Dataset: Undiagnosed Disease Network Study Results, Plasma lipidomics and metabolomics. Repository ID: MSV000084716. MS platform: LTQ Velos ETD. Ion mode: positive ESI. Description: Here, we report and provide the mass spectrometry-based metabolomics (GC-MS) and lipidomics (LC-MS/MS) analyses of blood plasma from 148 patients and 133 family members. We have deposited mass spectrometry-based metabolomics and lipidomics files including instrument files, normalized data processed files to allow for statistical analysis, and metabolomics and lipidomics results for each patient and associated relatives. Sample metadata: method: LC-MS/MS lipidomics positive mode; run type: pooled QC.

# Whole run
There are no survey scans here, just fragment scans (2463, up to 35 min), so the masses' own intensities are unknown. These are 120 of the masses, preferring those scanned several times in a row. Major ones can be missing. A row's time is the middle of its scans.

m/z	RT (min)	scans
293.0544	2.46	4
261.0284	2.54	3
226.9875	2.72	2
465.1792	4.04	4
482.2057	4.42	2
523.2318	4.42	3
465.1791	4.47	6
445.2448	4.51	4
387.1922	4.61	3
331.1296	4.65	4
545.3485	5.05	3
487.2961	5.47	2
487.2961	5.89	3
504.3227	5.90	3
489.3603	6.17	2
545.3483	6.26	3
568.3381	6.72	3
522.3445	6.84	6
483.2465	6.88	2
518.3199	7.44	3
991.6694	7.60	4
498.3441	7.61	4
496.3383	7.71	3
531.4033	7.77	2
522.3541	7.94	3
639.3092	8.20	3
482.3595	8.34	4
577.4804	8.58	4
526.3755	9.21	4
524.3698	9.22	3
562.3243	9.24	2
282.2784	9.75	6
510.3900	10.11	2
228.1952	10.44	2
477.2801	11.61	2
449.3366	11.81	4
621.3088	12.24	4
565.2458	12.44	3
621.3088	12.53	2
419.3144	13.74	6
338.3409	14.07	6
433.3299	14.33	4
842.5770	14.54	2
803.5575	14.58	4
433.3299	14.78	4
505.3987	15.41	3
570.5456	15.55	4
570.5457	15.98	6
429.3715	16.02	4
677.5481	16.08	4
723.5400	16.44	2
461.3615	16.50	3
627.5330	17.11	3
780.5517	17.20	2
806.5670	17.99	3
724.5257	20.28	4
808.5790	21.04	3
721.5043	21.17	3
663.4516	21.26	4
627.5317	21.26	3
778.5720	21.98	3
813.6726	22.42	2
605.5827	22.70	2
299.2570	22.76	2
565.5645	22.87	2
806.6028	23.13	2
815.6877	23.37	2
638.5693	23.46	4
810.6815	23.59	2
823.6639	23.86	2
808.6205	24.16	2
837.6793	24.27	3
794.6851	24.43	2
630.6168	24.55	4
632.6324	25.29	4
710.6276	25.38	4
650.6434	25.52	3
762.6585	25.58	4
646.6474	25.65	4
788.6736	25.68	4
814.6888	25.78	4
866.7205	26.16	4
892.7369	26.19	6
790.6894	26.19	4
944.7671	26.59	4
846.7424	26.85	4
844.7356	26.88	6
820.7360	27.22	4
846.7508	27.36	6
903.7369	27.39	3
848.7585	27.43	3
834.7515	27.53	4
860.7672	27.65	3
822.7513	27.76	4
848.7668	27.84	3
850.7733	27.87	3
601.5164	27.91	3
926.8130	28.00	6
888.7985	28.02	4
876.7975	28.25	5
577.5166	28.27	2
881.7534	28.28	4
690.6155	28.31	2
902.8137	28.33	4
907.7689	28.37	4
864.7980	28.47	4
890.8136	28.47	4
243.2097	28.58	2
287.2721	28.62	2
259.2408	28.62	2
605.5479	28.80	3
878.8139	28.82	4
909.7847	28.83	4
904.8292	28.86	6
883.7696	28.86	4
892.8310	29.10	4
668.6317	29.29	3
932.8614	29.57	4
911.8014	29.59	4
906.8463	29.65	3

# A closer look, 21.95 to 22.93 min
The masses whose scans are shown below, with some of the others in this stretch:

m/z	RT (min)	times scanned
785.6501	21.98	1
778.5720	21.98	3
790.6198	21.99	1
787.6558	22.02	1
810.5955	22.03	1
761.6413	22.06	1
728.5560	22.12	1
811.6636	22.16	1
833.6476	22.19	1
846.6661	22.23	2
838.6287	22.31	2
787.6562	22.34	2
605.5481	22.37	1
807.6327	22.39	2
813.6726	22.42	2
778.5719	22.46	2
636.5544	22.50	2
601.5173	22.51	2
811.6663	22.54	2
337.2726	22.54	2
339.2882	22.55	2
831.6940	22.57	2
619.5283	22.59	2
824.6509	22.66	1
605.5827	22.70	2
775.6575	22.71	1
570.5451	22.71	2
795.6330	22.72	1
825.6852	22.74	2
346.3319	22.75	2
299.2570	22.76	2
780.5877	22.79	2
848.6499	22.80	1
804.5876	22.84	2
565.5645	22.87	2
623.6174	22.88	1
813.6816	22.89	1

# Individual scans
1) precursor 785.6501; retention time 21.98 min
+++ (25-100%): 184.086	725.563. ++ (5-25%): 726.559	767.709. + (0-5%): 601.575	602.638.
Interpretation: Likely the lipid SM 40:2;O2 (C45H89N2O6P, [M+H]+).

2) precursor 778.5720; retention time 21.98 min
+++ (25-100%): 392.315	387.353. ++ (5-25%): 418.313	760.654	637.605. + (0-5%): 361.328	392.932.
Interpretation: Best ion formula, uncertain: C45H81NO7P+. A better scan would help confirm this.
Peaks: 392.315 = C24H42NO3+

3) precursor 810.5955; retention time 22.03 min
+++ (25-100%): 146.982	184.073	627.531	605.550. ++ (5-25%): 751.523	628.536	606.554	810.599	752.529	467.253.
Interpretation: The ion is C44H86NNaO8P+. A better scan would help confirm this.
Peaks: 810.599 = C44H86NNaO8P+ (precursor); 751.523 = C41H77NaO8P+; 605.550 = C39H73O4+; 467.253 = C23H41NaO6P+; 146.982 = C2H5NaO4P+

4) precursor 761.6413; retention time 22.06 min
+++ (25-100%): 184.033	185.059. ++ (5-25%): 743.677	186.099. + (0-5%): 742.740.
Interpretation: Best ion formula, uncertain: C43H88N2O6P+. What was isolated is the M+2 isotope of that ion.

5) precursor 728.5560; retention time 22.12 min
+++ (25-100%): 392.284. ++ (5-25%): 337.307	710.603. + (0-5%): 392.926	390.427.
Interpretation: The ion is C41H79NO7P+. Class: Glycerophospholipids. A better scan would help confirm this.

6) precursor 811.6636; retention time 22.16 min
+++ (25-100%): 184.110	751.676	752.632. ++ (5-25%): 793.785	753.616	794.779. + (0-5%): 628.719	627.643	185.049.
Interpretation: Best ion formula, uncertain: C47H92N2O6P+. A better scan would help confirm this.

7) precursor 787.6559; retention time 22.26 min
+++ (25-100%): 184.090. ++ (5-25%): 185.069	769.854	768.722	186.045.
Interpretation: Best ion formula, uncertain: C45H90N2O6P+. What was isolated is the M+2 isotope of that ion.

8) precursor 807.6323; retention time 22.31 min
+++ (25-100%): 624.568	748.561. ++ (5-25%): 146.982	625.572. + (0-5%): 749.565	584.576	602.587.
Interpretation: A weak lead: SM 40:2;O2, C45H89N2O6P, [M+Na]+.
Peaks: 748.561 = C42H80NNaO6P+; 146.982 = C2H5NaO4P+

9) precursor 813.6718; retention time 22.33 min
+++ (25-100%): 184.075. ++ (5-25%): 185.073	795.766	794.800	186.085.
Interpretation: A weak lead: SM 42:3;O2, C47H91N2O6P, [M+H]+. What was isolated is the M+2 isotope of that ion.

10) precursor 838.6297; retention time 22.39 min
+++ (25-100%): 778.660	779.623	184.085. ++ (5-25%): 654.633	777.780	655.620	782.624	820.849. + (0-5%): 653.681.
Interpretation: Best ion formula, uncertain: C48H89NO8P+. A better scan would help confirm this.

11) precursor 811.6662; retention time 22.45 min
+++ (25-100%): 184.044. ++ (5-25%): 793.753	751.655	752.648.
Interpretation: Best ion formula, uncertain: C47H92N2O6P+. A better scan would help confirm this.

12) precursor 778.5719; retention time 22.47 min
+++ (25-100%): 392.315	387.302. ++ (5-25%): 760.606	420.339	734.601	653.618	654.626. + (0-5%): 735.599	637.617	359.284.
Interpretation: Best ion formula, uncertain: C45H81NO7P+. A better scan would help confirm this.
Peaks: 392.315 = C24H42NO3+

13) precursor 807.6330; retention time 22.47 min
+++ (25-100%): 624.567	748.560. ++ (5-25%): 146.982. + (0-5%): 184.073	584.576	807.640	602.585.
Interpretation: A weak lead: SM 40:2;O2, C45H89N2O6P, [M+Na]+.
Peaks: 807.640 = C45H89N2NaO6P+ (precursor); 748.560 = C42H80NNaO6P+; 624.567 = C40H75NNaO2+; 146.982 = C2H5NaO4P+

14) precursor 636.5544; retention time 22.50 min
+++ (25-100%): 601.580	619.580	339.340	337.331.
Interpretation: Likely inorganic or metal-containing ion.

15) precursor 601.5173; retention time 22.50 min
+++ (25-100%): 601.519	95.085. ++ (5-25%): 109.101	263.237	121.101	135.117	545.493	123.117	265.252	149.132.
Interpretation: Best ion formula, uncertain: C39H69O4+.
Peaks: 601.519 = C39H69O4+ (precursor); 545.493 = C36H65O3+; 265.252 = C18H33O+; 263.237 = C18H31O+; 149.132 = C11H17+; 135.117 = C10H15+; 123.117 = C9H15+; 121.101 = C9H13+; 109.101 = C8H13+; 95.085 = C7H11+

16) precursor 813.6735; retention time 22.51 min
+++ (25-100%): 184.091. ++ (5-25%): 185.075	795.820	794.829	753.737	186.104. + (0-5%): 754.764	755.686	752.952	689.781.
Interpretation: Best ion formula, uncertain: C47H92N2O6P+. What was isolated is the M+2 isotope of that ion.

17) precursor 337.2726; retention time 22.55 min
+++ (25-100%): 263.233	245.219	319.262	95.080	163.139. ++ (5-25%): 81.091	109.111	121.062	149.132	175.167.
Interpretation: Best ion formula, uncertain: C21H37O3+.

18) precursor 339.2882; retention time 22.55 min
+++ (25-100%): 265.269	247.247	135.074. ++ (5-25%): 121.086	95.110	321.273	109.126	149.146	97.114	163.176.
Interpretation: The ion is C21H39O3+. A better scan would help confirm this.

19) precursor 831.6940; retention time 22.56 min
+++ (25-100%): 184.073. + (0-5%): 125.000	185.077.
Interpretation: Ion C47H96N2O7P+, likely [M+H]+ of C47H95N2O7P; structure open.
Peaks: 184.073 = C5H15NO4P+; 125.000 = C2H6O4P+

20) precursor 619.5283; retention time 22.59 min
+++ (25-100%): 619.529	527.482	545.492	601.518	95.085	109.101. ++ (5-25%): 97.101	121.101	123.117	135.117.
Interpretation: Ion C39H71O5+, likely [M+H]+ of C39H70O5; structure open.
Peaks: 619.529 = C39H71O5+ (precursor); 601.518 = C39H69O4+; 545.492 = C36H65O3+; 527.482 = C36H63O2+; 135.117 = C10H15+; 123.117 = C9H15+; 121.101 = C9H13+; 109.101 = C8H13+; 97.101 = C7H13+; 95.085 = C7H11+

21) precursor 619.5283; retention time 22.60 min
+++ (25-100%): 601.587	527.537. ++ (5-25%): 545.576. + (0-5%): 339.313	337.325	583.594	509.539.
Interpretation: Best ion formula, uncertain: C39H71O5+. A better scan would help confirm this. Much of the strong signal is not assigned to this ion.

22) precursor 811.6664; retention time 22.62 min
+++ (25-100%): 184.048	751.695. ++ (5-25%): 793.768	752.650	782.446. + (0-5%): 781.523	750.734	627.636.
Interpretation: Best ion formula, uncertain: C47H92N2O6P+. A better scan would help confirm this.

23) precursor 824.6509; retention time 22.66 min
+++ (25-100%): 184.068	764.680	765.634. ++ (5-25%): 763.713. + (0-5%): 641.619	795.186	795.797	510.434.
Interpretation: Best ion formula, uncertain: C48H91NO7P+.

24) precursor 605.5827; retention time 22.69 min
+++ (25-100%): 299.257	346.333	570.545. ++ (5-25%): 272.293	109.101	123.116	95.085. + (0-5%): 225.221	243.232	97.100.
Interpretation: Fragments with one fitting formula: 123.116 C9H15+, 109.101 C8H13+, 95.085 C7H11+. Formula: undetermined. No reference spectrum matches.

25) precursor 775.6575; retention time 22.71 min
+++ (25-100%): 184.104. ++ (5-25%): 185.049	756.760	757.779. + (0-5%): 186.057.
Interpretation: Best ion formula, uncertain: C44H90N2O6P+. What was isolated is the M+2 isotope of that ion.

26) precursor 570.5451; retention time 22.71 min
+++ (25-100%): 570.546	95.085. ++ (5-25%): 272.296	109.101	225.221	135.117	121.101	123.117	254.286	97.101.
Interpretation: Best ion formula, uncertain: C35H72NO4+. A better scan would help confirm this.
Peaks: 570.546 = C35H72NO4+ (precursor); 225.221 = C15H29O+; 135.117 = C10H15+; 123.117 = C9H15+; 121.101 = C9H13+; 109.101 = C8H13+; 97.101 = C7H13+; 95.085 = C7H11+

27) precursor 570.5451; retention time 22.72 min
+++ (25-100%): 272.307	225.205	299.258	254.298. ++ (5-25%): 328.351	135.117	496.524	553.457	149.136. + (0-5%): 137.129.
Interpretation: Best ion formula, uncertain: C35H72NO4+. A better scan would help confirm this.

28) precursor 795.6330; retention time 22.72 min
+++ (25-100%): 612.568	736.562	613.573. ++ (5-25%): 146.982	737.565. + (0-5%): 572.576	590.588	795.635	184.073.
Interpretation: Ion C44H89N2NaO6P+, likely [M+Na]+ of C44H89N2O6P; structure open. Class: Sphingolipids.
Peaks: 795.635 = C44H89N2NaO6P+ (precursor); 736.562 = C41H80NNaO6P+; 146.982 = C2H5NaO4P+

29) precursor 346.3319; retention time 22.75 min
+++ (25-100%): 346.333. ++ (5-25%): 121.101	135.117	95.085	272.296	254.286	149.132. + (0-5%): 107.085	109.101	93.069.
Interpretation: Fragments with one fitting formula: 135.117 C10H15+, 121.101 C9H13+, 109.101 C8H13+, 107.085 C8H11+, 95.085 C7H11+, 93.069 C7H9+. Formula: undetermined. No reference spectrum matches.

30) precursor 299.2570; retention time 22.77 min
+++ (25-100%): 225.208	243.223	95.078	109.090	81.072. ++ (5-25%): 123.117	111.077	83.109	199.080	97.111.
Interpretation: Best ion formula, uncertain: C18H35O3+. A better scan would help confirm this.

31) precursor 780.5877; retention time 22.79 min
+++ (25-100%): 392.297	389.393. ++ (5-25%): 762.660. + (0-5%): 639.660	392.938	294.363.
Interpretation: Best ion formula, uncertain: C45H83NO7P+.

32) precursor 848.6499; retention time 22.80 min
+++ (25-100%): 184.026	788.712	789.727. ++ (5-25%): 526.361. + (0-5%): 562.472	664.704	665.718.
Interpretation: Best ion formula, uncertain: C50H91NO7P+. A better scan would help confirm this. Much of the strong signal is not assigned to this ion.

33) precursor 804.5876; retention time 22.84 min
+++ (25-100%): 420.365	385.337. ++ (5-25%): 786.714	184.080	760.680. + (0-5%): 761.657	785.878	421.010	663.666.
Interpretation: The ion is C47H83NO7P+. A better scan would help confirm this.

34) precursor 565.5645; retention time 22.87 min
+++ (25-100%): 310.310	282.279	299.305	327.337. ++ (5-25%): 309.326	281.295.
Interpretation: Likely N-[2-(hexadecanoylamino)ethyl]octadecanamide, CCCCCCCCCCCCCCCCCC(=O)NCCNC(=O)CCCCCCCCCCCCCCC or a close isomer (C36H72N2O2, [M+H]+). Class: Fatty Acyls.
Peaks: 327.337 = C20H43N2O+; 310.310 = C20H40NO+; 309.326 = C20H41N2+; 299.305 = C18H39N2O+; 282.279 = C18H36NO+; 281.295 = C18H37N2+

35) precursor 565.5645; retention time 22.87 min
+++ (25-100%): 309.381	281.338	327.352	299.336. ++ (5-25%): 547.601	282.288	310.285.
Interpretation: Best ion formula, uncertain: C36H73N2O2+. A better scan would help confirm this. Much of the strong signal is not assigned to this ion.

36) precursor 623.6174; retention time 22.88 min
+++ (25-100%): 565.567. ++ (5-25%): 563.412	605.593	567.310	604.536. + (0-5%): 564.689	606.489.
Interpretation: Likely inorganic or metal-containing ion. A better scan would help confirm this.

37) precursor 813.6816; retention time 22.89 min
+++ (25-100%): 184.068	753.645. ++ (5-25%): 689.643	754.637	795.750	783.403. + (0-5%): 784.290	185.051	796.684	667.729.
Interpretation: The ion is C47H94N2O6P+.

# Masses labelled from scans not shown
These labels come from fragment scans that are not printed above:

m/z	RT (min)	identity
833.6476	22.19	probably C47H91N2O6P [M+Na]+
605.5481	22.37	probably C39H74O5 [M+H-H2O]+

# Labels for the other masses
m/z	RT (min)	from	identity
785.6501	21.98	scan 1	likely SM 40:2;O2, C45H89N2O6P [M+H]+
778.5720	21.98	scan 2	tentatively C45H81NO7P+
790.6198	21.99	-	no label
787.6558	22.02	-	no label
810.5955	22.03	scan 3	probably C44H86NNaO8P+
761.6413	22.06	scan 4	perhaps an isotope peak of C43H88N2O6P+
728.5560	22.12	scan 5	probably C41H79NO7P+
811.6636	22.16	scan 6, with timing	probably [M+H]+ of the molecule that gives 833.6476 (C47H91N2O6P)
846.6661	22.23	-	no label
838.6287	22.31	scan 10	tentatively C48H89NO8P+
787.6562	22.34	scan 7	perhaps an isotope peak of C45H90N2O6P+
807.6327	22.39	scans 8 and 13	tentatively SM 40:2;O2, C45H89N2O6P [M+Na]+
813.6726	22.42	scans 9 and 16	perhaps an isotope peak of C47H92N2O6P+
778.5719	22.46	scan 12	tentatively C45H81NO7P+
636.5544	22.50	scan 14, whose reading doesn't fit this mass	no label
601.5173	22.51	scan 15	tentatively C39H69O4+
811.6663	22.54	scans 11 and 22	tentatively C47H92N2O6P+
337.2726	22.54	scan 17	tentatively C21H37O3+
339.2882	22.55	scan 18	probably C21H39O3+
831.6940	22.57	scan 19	probably C47H95N2O7P [M+H]+
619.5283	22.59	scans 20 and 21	probably C39H70O5 [M+H]+
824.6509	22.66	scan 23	tentatively C48H91NO7P+
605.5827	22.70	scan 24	no label
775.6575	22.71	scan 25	perhaps an isotope peak of C44H90N2O6P+
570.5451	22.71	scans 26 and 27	tentatively C35H72NO4+
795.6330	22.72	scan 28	probably C44H89N2O6P [M+Na]+
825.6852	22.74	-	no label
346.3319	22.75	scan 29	no label
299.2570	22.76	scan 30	tentatively C18H35O3+
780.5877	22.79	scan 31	tentatively C45H83NO7P+
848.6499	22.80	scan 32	tentatively C50H91NO7P+ (the spectrum may be mixed)
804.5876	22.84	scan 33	probably C47H83NO7P+
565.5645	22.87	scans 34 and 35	likely N-[2-(hexadecanoylamino)ethyl]octadecanamide or an isomer, C36H72N2O2 [M+H]+, usually a lab contaminant
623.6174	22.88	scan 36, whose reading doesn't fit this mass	no label
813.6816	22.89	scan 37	probably C47H94N2O6P+

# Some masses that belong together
- At 22.19 min, 2 masses probably come from one molecule, C47H91N2O6P: 833.6476 [M+Na]+ and 811.6636 [M+H]+.